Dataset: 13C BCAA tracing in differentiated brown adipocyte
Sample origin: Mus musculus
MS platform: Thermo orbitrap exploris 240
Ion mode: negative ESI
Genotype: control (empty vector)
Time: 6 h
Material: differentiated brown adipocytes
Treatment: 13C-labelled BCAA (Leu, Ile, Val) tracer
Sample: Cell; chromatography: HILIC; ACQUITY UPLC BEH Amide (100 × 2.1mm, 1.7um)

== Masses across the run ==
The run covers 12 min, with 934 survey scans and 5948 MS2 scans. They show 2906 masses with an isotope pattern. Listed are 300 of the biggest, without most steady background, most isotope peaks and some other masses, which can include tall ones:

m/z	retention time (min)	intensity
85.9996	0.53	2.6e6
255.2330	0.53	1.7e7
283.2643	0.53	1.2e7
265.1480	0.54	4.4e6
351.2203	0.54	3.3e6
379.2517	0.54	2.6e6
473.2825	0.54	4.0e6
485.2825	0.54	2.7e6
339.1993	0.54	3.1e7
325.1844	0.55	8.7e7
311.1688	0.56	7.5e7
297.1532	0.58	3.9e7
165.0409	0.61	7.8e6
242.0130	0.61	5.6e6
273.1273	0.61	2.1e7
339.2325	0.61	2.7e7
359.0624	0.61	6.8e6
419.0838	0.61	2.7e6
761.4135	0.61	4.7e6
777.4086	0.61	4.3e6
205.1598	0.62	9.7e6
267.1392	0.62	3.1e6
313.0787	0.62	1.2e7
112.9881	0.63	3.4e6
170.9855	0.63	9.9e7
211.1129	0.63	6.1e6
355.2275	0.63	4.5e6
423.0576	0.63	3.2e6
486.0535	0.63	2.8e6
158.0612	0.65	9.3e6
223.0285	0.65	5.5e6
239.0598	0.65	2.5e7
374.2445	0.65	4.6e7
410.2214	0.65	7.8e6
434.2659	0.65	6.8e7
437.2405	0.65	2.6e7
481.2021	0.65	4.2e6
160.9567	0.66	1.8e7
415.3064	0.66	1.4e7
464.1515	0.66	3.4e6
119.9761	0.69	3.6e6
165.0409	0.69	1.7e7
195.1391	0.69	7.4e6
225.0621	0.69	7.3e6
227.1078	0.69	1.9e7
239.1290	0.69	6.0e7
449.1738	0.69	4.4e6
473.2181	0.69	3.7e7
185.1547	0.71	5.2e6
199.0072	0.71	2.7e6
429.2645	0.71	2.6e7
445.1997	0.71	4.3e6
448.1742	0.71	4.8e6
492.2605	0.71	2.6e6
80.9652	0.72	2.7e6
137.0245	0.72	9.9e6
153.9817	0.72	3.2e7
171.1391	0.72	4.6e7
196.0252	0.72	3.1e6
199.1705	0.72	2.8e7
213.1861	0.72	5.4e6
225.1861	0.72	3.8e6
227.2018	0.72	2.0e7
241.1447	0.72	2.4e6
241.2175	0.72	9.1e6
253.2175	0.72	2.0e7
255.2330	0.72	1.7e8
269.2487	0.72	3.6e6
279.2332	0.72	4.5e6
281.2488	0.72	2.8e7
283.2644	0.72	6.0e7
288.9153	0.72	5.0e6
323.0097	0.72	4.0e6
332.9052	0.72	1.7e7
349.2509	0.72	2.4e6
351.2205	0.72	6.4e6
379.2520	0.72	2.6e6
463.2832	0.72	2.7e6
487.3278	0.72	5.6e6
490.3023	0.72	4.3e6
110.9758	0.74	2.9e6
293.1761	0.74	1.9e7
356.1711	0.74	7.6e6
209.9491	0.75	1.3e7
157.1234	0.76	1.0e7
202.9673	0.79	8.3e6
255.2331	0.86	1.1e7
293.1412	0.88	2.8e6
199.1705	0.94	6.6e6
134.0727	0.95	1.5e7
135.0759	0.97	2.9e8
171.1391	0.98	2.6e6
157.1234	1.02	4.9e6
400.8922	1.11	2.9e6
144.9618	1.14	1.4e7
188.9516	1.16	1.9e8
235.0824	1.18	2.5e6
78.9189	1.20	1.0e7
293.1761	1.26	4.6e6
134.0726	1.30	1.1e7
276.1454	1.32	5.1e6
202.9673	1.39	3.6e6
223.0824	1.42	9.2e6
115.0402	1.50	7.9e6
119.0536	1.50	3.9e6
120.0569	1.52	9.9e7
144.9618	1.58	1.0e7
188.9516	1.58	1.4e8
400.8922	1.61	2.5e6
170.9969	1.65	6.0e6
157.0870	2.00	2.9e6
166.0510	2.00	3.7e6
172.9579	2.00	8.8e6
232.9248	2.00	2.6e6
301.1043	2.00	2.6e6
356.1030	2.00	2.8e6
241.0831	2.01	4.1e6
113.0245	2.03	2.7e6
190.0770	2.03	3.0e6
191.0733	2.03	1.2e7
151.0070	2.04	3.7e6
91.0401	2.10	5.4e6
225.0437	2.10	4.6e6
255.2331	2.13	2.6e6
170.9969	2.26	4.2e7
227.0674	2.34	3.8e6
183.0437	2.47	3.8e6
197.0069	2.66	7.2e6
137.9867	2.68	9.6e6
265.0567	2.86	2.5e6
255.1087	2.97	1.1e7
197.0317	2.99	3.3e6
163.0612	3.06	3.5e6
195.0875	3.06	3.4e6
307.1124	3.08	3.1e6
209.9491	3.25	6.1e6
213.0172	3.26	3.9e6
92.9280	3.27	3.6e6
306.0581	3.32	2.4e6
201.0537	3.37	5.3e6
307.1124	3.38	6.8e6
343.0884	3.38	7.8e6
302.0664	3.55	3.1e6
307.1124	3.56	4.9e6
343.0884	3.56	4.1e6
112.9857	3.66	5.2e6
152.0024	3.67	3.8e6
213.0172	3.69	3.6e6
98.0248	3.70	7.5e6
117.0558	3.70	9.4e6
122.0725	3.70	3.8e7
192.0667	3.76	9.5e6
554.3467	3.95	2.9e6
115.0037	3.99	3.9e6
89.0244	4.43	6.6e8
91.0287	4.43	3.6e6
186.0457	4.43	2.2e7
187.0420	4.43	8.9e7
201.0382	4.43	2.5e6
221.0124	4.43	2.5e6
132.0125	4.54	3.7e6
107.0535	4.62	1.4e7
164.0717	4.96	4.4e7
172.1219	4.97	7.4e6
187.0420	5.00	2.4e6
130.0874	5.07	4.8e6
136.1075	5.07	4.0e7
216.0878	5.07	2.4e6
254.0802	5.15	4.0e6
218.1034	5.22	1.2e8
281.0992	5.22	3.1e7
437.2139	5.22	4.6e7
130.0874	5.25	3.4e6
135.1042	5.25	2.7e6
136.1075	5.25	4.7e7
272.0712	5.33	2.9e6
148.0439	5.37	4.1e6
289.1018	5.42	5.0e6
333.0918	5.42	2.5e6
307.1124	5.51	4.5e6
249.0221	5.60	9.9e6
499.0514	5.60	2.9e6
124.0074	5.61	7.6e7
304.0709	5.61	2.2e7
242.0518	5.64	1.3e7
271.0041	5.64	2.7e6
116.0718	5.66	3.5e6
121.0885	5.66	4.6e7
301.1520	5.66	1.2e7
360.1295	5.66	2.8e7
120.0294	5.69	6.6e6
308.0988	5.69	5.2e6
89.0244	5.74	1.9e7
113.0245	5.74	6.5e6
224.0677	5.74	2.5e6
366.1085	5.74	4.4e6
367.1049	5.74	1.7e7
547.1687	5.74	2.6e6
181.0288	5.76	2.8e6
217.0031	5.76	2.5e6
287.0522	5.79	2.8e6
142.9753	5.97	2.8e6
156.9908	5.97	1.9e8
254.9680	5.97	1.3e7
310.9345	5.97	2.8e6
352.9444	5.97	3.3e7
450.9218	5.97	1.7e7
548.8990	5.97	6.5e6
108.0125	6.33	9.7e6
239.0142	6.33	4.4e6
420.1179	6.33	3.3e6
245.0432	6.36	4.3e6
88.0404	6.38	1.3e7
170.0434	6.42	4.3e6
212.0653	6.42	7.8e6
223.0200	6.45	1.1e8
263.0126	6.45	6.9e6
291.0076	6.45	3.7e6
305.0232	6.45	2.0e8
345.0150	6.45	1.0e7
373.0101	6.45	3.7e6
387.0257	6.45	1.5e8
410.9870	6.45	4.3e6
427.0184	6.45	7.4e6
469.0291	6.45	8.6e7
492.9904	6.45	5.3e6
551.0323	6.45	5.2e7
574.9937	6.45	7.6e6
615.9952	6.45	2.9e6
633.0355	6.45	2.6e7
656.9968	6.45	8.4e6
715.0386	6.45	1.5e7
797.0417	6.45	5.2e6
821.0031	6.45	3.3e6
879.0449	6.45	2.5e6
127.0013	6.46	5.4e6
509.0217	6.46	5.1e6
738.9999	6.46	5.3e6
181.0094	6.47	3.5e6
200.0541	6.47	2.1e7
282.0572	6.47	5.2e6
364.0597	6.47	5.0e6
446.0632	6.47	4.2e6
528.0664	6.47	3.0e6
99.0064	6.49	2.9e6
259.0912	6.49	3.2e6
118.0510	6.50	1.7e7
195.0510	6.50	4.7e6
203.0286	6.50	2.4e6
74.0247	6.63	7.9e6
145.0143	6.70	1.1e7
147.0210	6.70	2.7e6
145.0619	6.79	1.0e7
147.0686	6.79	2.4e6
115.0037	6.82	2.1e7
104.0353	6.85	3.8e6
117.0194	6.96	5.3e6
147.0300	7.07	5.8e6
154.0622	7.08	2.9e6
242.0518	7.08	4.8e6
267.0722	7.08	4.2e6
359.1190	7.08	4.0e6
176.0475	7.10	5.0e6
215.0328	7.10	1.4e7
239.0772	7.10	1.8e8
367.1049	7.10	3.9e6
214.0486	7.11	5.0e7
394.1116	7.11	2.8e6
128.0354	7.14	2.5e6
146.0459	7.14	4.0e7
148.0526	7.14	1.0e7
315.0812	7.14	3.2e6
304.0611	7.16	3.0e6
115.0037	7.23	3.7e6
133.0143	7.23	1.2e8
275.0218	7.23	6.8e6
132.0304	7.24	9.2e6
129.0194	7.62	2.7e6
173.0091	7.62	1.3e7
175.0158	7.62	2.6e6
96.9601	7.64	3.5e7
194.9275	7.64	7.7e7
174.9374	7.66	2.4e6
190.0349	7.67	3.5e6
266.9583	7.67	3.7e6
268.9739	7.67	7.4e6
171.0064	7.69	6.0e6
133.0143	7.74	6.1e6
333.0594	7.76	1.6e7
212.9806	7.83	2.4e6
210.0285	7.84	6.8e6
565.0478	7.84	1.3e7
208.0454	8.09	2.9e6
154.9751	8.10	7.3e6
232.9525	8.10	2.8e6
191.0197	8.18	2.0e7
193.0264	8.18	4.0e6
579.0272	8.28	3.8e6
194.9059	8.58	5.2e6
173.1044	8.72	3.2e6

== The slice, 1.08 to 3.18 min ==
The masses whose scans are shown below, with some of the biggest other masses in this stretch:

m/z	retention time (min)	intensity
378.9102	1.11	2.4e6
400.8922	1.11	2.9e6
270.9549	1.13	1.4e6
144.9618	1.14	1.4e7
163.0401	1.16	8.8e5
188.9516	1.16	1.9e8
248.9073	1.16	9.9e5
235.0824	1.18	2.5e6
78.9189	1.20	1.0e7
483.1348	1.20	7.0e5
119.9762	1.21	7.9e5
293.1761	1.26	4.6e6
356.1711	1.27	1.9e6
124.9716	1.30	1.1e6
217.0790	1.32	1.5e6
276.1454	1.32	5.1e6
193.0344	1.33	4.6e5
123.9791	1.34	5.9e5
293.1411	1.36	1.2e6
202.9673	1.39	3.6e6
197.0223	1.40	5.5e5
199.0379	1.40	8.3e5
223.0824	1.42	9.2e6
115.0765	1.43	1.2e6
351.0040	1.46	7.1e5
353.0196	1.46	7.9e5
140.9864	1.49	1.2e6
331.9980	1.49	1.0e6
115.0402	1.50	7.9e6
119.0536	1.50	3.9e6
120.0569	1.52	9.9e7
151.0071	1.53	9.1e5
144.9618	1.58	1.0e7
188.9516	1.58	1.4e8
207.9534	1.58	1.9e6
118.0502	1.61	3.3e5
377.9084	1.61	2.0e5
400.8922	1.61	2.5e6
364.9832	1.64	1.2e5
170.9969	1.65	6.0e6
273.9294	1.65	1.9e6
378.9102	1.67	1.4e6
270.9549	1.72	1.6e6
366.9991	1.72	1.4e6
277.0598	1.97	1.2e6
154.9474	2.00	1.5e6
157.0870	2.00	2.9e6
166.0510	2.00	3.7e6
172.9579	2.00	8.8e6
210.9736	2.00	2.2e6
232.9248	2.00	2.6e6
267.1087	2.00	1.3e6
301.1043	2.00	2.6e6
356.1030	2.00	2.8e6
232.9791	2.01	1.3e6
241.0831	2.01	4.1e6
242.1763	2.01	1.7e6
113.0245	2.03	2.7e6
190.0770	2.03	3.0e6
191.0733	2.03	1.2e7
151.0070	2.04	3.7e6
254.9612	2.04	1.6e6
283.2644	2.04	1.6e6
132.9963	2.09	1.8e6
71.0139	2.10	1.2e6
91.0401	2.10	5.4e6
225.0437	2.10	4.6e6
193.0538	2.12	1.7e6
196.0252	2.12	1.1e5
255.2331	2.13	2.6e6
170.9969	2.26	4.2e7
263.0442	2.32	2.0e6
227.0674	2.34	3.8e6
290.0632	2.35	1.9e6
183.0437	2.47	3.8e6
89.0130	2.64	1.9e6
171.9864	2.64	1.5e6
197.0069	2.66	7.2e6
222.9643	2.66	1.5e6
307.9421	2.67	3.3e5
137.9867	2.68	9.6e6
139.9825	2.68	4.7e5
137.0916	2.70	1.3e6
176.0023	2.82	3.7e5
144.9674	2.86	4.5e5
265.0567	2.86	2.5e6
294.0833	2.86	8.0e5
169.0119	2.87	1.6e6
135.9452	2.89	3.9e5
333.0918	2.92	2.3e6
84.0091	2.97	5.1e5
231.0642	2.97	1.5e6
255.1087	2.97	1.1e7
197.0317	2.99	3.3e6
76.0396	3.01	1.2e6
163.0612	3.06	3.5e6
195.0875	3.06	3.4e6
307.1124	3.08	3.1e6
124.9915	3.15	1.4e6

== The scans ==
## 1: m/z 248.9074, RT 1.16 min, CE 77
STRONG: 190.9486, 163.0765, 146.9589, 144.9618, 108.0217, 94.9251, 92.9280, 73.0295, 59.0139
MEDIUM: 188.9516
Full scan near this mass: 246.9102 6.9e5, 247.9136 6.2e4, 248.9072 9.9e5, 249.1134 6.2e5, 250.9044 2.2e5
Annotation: Reads as inorganic or metal-containing ion. Estimated probability 0.80.

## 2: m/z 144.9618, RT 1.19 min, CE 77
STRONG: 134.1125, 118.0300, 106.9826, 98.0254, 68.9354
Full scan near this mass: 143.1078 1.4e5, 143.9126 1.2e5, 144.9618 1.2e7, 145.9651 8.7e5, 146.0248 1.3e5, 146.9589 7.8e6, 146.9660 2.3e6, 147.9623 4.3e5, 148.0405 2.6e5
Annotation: Best ion formula, uncertain: C6H3Cl2-. Possibly formed in the source. Some main peaks are unassigned, so the spectrum may be mixed.

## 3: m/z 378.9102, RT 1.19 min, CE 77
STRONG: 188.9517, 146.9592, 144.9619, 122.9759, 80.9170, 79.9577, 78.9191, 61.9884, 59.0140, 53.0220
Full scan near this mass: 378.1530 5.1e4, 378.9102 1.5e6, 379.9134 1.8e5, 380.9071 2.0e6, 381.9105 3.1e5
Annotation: Reads as inorganic or metal-containing ion. A better scan would help confirm this. Estimated probability 0.78.

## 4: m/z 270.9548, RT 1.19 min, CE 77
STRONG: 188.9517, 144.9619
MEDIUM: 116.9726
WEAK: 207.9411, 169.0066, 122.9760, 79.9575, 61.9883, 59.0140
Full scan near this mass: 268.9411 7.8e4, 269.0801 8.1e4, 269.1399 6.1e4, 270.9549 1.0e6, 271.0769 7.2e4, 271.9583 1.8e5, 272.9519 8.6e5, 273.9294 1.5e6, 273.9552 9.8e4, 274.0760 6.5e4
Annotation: Reads as inorganic or metal-containing ion. Estimated probability 0.80.

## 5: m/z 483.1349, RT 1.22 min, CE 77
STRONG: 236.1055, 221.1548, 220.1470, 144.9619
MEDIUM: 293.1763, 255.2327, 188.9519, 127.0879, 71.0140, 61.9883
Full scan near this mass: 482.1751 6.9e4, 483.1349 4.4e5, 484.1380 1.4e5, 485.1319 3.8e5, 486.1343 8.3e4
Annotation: Small ions: 127.0879 C6H11N2O-, 71.0140 C3H3O2-. No confident formula. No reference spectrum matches.

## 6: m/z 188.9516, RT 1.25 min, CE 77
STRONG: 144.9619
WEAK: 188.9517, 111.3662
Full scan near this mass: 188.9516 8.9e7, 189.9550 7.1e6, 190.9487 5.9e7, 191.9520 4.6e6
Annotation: Composition C7H3Cl2O2-; not identified further. A better scan would help confirm this. Estimated probability 0.98.
Peak formulas, by exact mass:
188.9517 precursor
144.9619 C6H3Cl2-

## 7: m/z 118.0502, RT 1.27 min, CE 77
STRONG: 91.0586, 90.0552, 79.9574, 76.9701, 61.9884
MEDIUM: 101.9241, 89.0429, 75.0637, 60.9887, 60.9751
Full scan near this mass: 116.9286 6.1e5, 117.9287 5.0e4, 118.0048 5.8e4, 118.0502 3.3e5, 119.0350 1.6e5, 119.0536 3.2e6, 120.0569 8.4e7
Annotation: Neutral losses: CO to 90.0552, C4H8 to 61.9884. No confident formula. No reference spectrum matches.

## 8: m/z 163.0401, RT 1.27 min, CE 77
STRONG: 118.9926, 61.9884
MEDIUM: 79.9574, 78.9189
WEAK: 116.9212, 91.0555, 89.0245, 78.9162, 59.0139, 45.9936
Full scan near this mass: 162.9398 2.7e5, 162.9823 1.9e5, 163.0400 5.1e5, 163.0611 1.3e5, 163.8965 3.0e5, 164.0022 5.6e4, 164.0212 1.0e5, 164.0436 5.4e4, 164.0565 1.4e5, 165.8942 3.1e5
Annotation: Composition C9H7O3-; not identified further. Some main peaks are unassigned, so the spectrum may be mixed. The spectrum may be mixed.

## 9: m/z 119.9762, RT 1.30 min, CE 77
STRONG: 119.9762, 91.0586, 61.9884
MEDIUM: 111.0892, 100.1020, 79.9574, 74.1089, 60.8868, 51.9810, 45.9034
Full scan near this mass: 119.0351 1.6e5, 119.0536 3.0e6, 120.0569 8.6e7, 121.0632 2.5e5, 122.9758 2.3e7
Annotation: Best ion formula, uncertain: C2H2NO3S-. The spectrum may be mixed.

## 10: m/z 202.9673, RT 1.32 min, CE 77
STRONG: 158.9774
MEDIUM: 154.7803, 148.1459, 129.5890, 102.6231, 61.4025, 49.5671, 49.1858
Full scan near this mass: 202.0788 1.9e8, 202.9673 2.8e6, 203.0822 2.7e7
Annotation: Composition C8H5Cl2O2-; not identified further. A better scan would help confirm this. Some main peaks are unassigned, so the spectrum may be mixed. The spectrum may be mixed.

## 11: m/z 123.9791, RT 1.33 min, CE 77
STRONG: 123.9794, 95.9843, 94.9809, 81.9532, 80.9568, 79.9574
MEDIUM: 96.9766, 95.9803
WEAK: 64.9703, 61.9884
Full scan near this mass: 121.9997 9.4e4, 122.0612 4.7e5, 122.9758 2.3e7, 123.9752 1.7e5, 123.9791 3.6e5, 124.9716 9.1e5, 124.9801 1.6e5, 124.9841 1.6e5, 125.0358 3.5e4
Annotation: Likely formula C2H4O4S ([M-H]-, ion C2H3O4S-). What was isolated is the M+1 isotope of that ion. Estimated probability 0.93.

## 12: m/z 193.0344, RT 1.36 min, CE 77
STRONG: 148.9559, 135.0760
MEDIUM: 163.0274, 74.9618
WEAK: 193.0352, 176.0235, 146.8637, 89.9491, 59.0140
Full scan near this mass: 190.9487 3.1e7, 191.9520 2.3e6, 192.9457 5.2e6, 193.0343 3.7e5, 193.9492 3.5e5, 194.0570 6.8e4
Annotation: Reads as inorganic or metal-containing ion. Estimated probability 0.80. The spectrum may be mixed.

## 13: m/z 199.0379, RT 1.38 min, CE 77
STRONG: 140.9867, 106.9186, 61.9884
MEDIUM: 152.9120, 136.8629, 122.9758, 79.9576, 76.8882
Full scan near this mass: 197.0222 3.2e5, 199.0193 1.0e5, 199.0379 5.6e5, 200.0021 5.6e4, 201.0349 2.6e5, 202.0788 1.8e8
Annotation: Reads as inorganic or metal-containing ion. Estimated probability 0.80.

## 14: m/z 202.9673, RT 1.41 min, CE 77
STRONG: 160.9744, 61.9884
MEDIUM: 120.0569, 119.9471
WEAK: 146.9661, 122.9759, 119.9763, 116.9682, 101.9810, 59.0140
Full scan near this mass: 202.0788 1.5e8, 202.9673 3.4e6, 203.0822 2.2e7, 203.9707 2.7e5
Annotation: Composition C8H5Cl2O2-; not identified further. A better scan would help confirm this. Some main peaks are unassigned, so the spectrum may be mixed. The spectrum may be mixed.

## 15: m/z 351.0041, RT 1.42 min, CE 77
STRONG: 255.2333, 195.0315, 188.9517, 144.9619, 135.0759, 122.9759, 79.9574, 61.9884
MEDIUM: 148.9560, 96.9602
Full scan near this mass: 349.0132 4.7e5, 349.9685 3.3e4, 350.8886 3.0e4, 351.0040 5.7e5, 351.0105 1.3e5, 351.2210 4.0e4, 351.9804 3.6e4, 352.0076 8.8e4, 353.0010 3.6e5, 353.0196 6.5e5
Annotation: Best ion formula, uncertain: C13H13Cl2O7-. Some main peaks are unassigned, so the spectrum may be mixed.

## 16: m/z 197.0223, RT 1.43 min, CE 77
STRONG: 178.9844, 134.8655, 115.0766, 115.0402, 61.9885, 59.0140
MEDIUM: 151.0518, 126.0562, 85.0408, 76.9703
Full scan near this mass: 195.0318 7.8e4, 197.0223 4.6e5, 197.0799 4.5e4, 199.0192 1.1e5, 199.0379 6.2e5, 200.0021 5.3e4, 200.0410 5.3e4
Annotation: Composition C6H10ClO5-; not identified further. Another ion of the same compound would help confirm this. Some main peaks are unassigned, so the spectrum may be mixed.

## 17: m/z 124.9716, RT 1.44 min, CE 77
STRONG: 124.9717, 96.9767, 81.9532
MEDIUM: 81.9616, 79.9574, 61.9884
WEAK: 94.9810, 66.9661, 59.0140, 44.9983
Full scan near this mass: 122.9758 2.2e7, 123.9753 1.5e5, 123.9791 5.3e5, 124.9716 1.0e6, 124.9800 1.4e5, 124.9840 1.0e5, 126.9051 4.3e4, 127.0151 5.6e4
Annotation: Reads as inorganic or metal-containing ion. Estimated probability 0.80.

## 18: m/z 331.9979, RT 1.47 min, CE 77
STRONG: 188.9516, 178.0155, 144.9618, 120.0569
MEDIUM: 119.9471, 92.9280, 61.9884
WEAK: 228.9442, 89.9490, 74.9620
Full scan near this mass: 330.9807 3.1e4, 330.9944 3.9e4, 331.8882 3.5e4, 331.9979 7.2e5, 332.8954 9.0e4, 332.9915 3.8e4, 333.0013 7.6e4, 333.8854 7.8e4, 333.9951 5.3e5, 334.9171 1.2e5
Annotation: Reads as metal adduct ion. Estimated probability 0.51.

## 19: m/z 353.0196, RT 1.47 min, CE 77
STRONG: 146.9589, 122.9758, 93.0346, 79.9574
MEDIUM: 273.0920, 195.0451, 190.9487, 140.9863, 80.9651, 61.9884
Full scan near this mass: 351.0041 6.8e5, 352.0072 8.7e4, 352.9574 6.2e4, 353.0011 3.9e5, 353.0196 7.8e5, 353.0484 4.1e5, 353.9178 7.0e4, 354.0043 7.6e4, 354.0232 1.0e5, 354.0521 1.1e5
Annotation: Small ions: 93.0346 C6H5O-. Commonly read as 93.0346 (phenolate), though other structures fit. Candidate ion formulas, none certain: C12H9N4O7S-, score 0.41. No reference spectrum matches. The spectrum may be mixed.

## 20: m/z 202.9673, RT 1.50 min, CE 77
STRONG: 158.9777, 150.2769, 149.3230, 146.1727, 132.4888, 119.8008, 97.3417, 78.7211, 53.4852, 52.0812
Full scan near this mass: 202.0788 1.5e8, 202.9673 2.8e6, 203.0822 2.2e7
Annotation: Likely formula C8H6Cl2O2 ([M-H]-, ion C8H5Cl2O2-). Some main peaks are unassigned, so the spectrum may be mixed. The spectrum may be mixed.

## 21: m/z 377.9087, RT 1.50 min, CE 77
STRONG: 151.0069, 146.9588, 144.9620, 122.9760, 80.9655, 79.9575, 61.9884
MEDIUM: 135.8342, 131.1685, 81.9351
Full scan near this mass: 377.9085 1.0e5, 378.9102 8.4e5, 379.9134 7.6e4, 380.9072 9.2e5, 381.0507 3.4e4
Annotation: Reads as inorganic or metal-containing ion. Estimated probability 0.80.

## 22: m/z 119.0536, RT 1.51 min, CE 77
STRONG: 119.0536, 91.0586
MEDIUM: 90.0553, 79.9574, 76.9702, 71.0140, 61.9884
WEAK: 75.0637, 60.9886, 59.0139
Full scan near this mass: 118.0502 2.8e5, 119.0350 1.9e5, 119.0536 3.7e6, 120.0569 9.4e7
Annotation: Neutral losses: CO to 91.0586. No confident formula. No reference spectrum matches.

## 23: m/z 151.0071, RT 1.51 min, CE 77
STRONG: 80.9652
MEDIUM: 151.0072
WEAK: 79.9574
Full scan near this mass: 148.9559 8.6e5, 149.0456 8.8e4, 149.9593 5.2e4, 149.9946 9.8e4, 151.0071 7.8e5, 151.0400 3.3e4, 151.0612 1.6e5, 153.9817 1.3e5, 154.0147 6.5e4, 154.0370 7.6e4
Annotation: Likely 3-oxobutane-1-sulfonic acid, CC(=O)CCS(=O)(=O)O (C4H8O4S, [M-H]-). Estimated probability 0.76. Class: Organic sulfonic acids and derivatives.
Peak formulas, by exact mass:
151.0072 precursor
80.9652 HO3S-
Structure candidates for C4H8O4S [M-H]-, most likely first:
3-oxobutane-1-sulfonic acid, CC(=O)CCS(=O)(=O)O, p=76%
none of these, p=24%

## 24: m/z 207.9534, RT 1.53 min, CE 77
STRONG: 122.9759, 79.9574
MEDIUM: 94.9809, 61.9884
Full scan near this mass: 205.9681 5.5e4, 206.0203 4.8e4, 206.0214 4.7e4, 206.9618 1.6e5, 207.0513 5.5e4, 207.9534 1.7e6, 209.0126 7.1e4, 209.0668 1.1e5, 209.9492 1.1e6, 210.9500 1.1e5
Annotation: Reads as inorganic or metal-containing ion. Estimated probability 0.80.

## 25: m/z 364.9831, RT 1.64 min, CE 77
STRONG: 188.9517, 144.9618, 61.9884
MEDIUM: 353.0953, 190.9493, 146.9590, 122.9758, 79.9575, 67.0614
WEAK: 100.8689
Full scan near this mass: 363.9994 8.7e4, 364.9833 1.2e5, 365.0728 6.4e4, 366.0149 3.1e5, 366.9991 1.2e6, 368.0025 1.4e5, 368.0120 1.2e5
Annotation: Reads as inorganic or metal-containing ion. Estimated probability 0.65.

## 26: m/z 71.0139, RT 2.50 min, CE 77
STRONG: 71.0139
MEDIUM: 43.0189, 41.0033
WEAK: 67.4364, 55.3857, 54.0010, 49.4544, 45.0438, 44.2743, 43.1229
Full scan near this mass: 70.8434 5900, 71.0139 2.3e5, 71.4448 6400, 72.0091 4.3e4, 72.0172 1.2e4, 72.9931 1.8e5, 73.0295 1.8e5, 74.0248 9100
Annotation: Composition C3H3O2-; not identified further. Possibly formed in the source. Estimated probability 0.96.
Peak formulas, by exact mass:
71.0139 precursor
43.0189 C2H3O-
41.0033 C2HO-

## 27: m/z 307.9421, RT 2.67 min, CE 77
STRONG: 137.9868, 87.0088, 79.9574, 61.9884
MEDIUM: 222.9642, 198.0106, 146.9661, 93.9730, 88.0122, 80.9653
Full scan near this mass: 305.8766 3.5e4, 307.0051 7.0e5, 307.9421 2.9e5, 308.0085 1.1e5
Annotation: Probably not a sample metabolite as such: salt cluster ion, C2H4N3O10SNa2-. Estimated probability 0.95.

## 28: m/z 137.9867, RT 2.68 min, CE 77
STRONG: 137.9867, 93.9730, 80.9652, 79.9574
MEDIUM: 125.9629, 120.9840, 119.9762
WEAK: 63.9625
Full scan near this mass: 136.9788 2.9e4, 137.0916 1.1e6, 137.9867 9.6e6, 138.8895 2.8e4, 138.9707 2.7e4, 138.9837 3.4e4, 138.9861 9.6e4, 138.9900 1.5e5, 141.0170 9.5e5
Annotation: [M-H]- of C2H5NO4S; best candidate, uncertain: 2-nitrosoethanesulfonic acid, O=NCCS(=O)(=O)O. Estimated probability 0.52. Class: Organic sulfonic acids and derivatives.
Peak formulas, by exact mass:
137.9867 precursor
119.9762 C2H2NO3S-
80.9652 HO3S-
Structure candidates for C2H5NO4S [M-H]-, most likely first:
2-nitrosoethanesulfonic acid, O=NCCS(=O)(=O)O, p=52%
none of these, p=48%

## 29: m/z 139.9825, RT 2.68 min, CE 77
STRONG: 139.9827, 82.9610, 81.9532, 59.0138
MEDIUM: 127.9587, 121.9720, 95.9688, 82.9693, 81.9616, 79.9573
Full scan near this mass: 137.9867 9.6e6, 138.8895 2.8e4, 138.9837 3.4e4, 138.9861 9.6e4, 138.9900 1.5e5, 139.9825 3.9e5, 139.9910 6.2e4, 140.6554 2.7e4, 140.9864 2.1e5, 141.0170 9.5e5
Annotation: Reads as inorganic or metal-containing ion. Estimated probability 0.80.

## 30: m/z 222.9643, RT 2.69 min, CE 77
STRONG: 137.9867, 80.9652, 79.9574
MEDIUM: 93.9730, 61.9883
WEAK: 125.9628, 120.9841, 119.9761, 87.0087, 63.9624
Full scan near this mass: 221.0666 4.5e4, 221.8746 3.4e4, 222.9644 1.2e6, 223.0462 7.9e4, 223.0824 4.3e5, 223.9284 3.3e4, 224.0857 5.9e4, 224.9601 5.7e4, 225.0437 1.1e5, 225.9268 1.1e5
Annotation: Reads as inorganic or metal-containing ion. Estimated probability 0.80.

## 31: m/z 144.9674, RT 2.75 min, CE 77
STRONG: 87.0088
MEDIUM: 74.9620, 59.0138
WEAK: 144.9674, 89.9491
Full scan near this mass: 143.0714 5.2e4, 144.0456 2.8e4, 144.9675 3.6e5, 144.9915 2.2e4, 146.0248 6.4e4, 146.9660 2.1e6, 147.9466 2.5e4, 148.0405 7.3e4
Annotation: No confident formula. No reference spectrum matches.

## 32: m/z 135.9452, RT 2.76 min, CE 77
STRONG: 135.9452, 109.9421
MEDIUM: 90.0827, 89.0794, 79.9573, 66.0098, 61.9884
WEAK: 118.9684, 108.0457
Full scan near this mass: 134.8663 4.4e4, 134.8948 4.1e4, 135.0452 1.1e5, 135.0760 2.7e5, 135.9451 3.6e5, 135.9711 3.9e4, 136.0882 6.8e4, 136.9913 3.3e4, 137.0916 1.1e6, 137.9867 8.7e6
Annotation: Reads as inorganic or metal-containing ion. A better scan would help confirm this. Estimated probability 0.78.

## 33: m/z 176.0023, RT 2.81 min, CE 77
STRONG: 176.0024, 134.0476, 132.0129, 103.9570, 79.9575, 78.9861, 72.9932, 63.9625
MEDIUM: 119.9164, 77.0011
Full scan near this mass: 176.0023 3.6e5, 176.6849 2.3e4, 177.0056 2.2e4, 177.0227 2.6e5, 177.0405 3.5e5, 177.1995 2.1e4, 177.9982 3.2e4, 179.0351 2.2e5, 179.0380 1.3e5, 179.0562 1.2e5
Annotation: Likely formula C5H7NO4S ([M-H]-, ion C5H6NO4S-). Estimated probability 0.97.
Peak formulas, by exact mass:
176.0024 precursor
132.0129 C4H6NO2S-
78.9861 CH3O2S-
72.9932 C2HO3-
Structure candidates for C5H7NO4S [M-H]-, most likely first:
2-(1-cyanoethylsulfonyl)acetic acid, CC(C#N)S(=O)(=O)CC(=O)O, p=43%
2-(2-cyanoethylsulfonyl)acetic acid, N#CCCS(=O)(=O)CC(=O)O, p=13%
4-methyl-1,1-dioxo-1,4-thiazinane-3,5-dione, CN1C(=O)CS(=O)(=O)CC1=O, p=8%
Tidiacic, O=C(O)C1CSC(C(=O)O)N1, p=3%
none of these, p=33%

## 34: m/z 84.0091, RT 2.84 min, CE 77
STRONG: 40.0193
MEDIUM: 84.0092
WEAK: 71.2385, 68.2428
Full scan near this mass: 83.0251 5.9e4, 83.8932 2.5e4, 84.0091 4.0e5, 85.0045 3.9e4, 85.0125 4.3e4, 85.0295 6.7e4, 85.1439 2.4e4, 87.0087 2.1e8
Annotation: Composition C3H2NO2-; not identified further. A better scan would help confirm this. Estimated probability 0.98.
Peak formulas, by exact mass:
84.0092 precursor
40.0193 C2H2N-
Structure candidates for C3H3NO2 [M-H]-, most likely first:
Cyanoacetic acid, N#CCC(=O)O, p=37%
none of these, p=63%

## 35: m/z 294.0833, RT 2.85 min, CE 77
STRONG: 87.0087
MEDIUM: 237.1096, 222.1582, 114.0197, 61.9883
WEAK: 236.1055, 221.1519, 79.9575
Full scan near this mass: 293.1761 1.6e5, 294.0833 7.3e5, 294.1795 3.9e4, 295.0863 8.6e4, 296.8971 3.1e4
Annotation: Candidate ion formulas, none certain: C10H16NO9-, score 0.67. Assuming C10H16NO9-: peaks explained: 114.0197 C4H4NO3-, 87.0087 C3H3O3-. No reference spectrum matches.

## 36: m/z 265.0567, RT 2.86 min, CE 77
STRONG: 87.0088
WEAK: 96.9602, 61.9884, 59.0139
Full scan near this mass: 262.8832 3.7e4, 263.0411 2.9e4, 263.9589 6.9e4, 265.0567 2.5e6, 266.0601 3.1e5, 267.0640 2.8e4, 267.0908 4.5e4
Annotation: Best ion formula, uncertain: C9H13O9-. Estimated probability 0.79.
Peak formulas, by exact mass:
87.0088 C3H3O3-
59.0139 C2H3O2-
Structure candidates for C9H14O9 [M-H]-, most likely first:
CC(=O)C(=O)OC1(O)OC(CO)C(O)C(O)C1O, p=27%
none of these, p=73%

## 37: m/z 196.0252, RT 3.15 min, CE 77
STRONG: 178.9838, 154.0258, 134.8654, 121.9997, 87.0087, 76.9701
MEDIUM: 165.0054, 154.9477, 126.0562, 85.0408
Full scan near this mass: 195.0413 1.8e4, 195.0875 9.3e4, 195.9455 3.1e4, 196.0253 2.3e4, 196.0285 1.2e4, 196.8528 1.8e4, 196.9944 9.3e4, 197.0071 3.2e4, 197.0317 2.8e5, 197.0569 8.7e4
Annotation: Small ions: 87.0087 C3H3O3-. No confident formula. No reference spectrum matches. The spectrum may be mixed.

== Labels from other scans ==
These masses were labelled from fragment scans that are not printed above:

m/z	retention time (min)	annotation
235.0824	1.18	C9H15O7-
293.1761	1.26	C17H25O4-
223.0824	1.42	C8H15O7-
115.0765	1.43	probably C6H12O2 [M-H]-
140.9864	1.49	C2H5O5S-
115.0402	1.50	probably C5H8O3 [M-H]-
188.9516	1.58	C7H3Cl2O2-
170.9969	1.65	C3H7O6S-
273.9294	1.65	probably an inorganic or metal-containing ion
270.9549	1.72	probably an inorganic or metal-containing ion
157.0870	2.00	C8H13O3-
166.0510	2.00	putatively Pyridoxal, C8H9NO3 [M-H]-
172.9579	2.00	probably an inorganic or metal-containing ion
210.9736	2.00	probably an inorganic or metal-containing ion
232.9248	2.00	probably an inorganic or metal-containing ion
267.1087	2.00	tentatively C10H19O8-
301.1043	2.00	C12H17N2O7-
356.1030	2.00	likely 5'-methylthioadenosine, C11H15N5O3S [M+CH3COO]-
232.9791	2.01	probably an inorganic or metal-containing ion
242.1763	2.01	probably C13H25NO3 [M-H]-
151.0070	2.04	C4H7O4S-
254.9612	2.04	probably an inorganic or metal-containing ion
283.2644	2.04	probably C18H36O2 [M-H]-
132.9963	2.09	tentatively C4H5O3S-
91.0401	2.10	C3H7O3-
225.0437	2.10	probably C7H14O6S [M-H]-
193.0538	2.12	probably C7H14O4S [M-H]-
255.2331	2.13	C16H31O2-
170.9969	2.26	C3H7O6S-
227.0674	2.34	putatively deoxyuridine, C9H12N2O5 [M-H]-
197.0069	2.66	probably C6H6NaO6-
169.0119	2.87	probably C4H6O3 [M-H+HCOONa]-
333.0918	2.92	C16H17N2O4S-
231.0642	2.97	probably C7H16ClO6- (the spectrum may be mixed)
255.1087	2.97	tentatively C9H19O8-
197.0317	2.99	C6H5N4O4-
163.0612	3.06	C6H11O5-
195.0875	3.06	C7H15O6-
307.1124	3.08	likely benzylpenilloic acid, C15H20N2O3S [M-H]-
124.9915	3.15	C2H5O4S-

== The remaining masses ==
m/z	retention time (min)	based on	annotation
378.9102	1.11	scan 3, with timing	probably [2M-H]- of the molecule that gives 188.9516 (C7H4Cl2O2)
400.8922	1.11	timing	probably [2M+Na-2H]- of the molecule that gives 188.9516 (C7H4Cl2O2)
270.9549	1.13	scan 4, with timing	probably [M-H+CH3COONa]- of the molecule that gives 188.9516 (C7H4Cl2O2)
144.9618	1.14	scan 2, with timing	C6H3Cl2-, probably an in-source fragment of the molecule that gives 188.9516 (C7H4Cl2O2)
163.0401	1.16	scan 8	probably C9H7O3- (the spectrum may be mixed)
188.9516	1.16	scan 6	probably C7H3Cl2O2-, which with 270.9549, 378.9102, 400.8922 and 144.9618 fits [M-H]- of C7H4Cl2O2
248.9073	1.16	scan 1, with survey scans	probably an isotope peak of 246.9103
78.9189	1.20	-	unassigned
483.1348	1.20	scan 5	unassigned
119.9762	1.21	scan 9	tentatively C2H2NO3S- (the spectrum may be mixed)
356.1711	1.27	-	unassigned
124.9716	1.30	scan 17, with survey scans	probably an isotope peak of 122.9758
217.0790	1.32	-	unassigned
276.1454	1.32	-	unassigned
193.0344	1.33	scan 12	probably an inorganic or metal-containing ion
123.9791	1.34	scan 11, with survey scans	probably an isotope peak of 122.9758
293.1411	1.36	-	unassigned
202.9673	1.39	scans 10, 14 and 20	probably C8H6Cl2O2 [M-H]- (the spectrum may be mixed)
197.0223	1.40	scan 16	probably C6H10ClO5- (the spectrum may be mixed)
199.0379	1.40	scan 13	probably an inorganic or metal-containing ion
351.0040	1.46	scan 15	tentatively C13H13Cl2O7- (the spectrum may be mixed)
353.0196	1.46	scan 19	unassigned
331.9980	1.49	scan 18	probably a metal adduct ion
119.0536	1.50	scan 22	unassigned
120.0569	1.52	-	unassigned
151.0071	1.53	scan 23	likely 3-oxobutane-1-sulfonic acid, C4H8O4S [M-H]-
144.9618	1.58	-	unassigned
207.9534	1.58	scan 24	probably an inorganic or metal-containing ion
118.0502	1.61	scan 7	unassigned
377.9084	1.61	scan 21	probably an inorganic or metal-containing ion
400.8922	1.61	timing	probably [2M+Na-2H]- of the molecule that gives 188.9516 (C7H4Cl2O2)
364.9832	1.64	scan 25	probably an inorganic or metal-containing ion
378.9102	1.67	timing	probably [2M-H]- of the molecule that gives 188.9516 (C7H4Cl2O2)
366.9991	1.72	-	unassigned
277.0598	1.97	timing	probably [M+Cl]- of the molecule that gives 301.1043 (C10H14N2O5)
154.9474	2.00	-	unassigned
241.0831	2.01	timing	probably [M-H]- of the molecule that gives 301.1043 (C10H14N2O5)
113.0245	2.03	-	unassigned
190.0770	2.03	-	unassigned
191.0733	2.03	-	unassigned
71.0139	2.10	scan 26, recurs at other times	C3H3O2- (perhaps background, or a peak's tail)
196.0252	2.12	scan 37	unassigned
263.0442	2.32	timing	probably [M+Cl]- of the molecule that gives 227.0674 (putatively deoxyuridine)
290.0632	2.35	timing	probably [M+NO3]- of the molecule that gives 227.0674 (putatively deoxyuridine)
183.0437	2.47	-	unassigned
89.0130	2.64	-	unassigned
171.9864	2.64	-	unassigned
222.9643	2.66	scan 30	probably an inorganic or metal-containing ion
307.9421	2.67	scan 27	probably a salt cluster ion
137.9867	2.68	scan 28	tentatively 2-nitrosoethanesulfonic acid, C2H5NO4S [M-H]-
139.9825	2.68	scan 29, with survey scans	probably an isotope peak of 137.9867
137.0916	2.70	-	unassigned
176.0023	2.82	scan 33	probably C5H7NO4S [M-H]-
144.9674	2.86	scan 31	unassigned
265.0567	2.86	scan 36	tentatively C9H13O9-
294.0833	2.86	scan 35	unassigned
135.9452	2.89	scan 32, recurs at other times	probably an inorganic or metal-containing ion (perhaps background, or a peak's tail)
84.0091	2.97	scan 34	probably C3H2NO2-
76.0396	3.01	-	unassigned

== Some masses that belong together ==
- At 1.16 min, 5 masses probably come from one molecule, C7H4Cl2O2: 188.9516 [M-H]-, 270.9549 [M-H+CH3COONa]-, 378.9102 [2M-H]-, 400.8922 [2M+Na-2H]- and 144.9618 fragment.
- At 1.58 min, 3 masses probably come from one molecule, C7H4Cl2O2: 188.9516 [M-H]-, 378.9102 [2M-H]- and 400.8922 [2M+Na-2H]-.
- At 2.00 min, 3 masses probably come from one molecule, C10H14N2O5: 301.1043 [M+CH3COO]-, 241.0831 [M-H]- and 277.0598 [M+Cl]-.
- At 2.34 min, 3 masses probably come from one molecule, putatively deoxyuridine (C9H12N2O5): 227.0674 [M-H]-, 263.0442 [M+Cl]- and 290.0632 [M+NO3]-.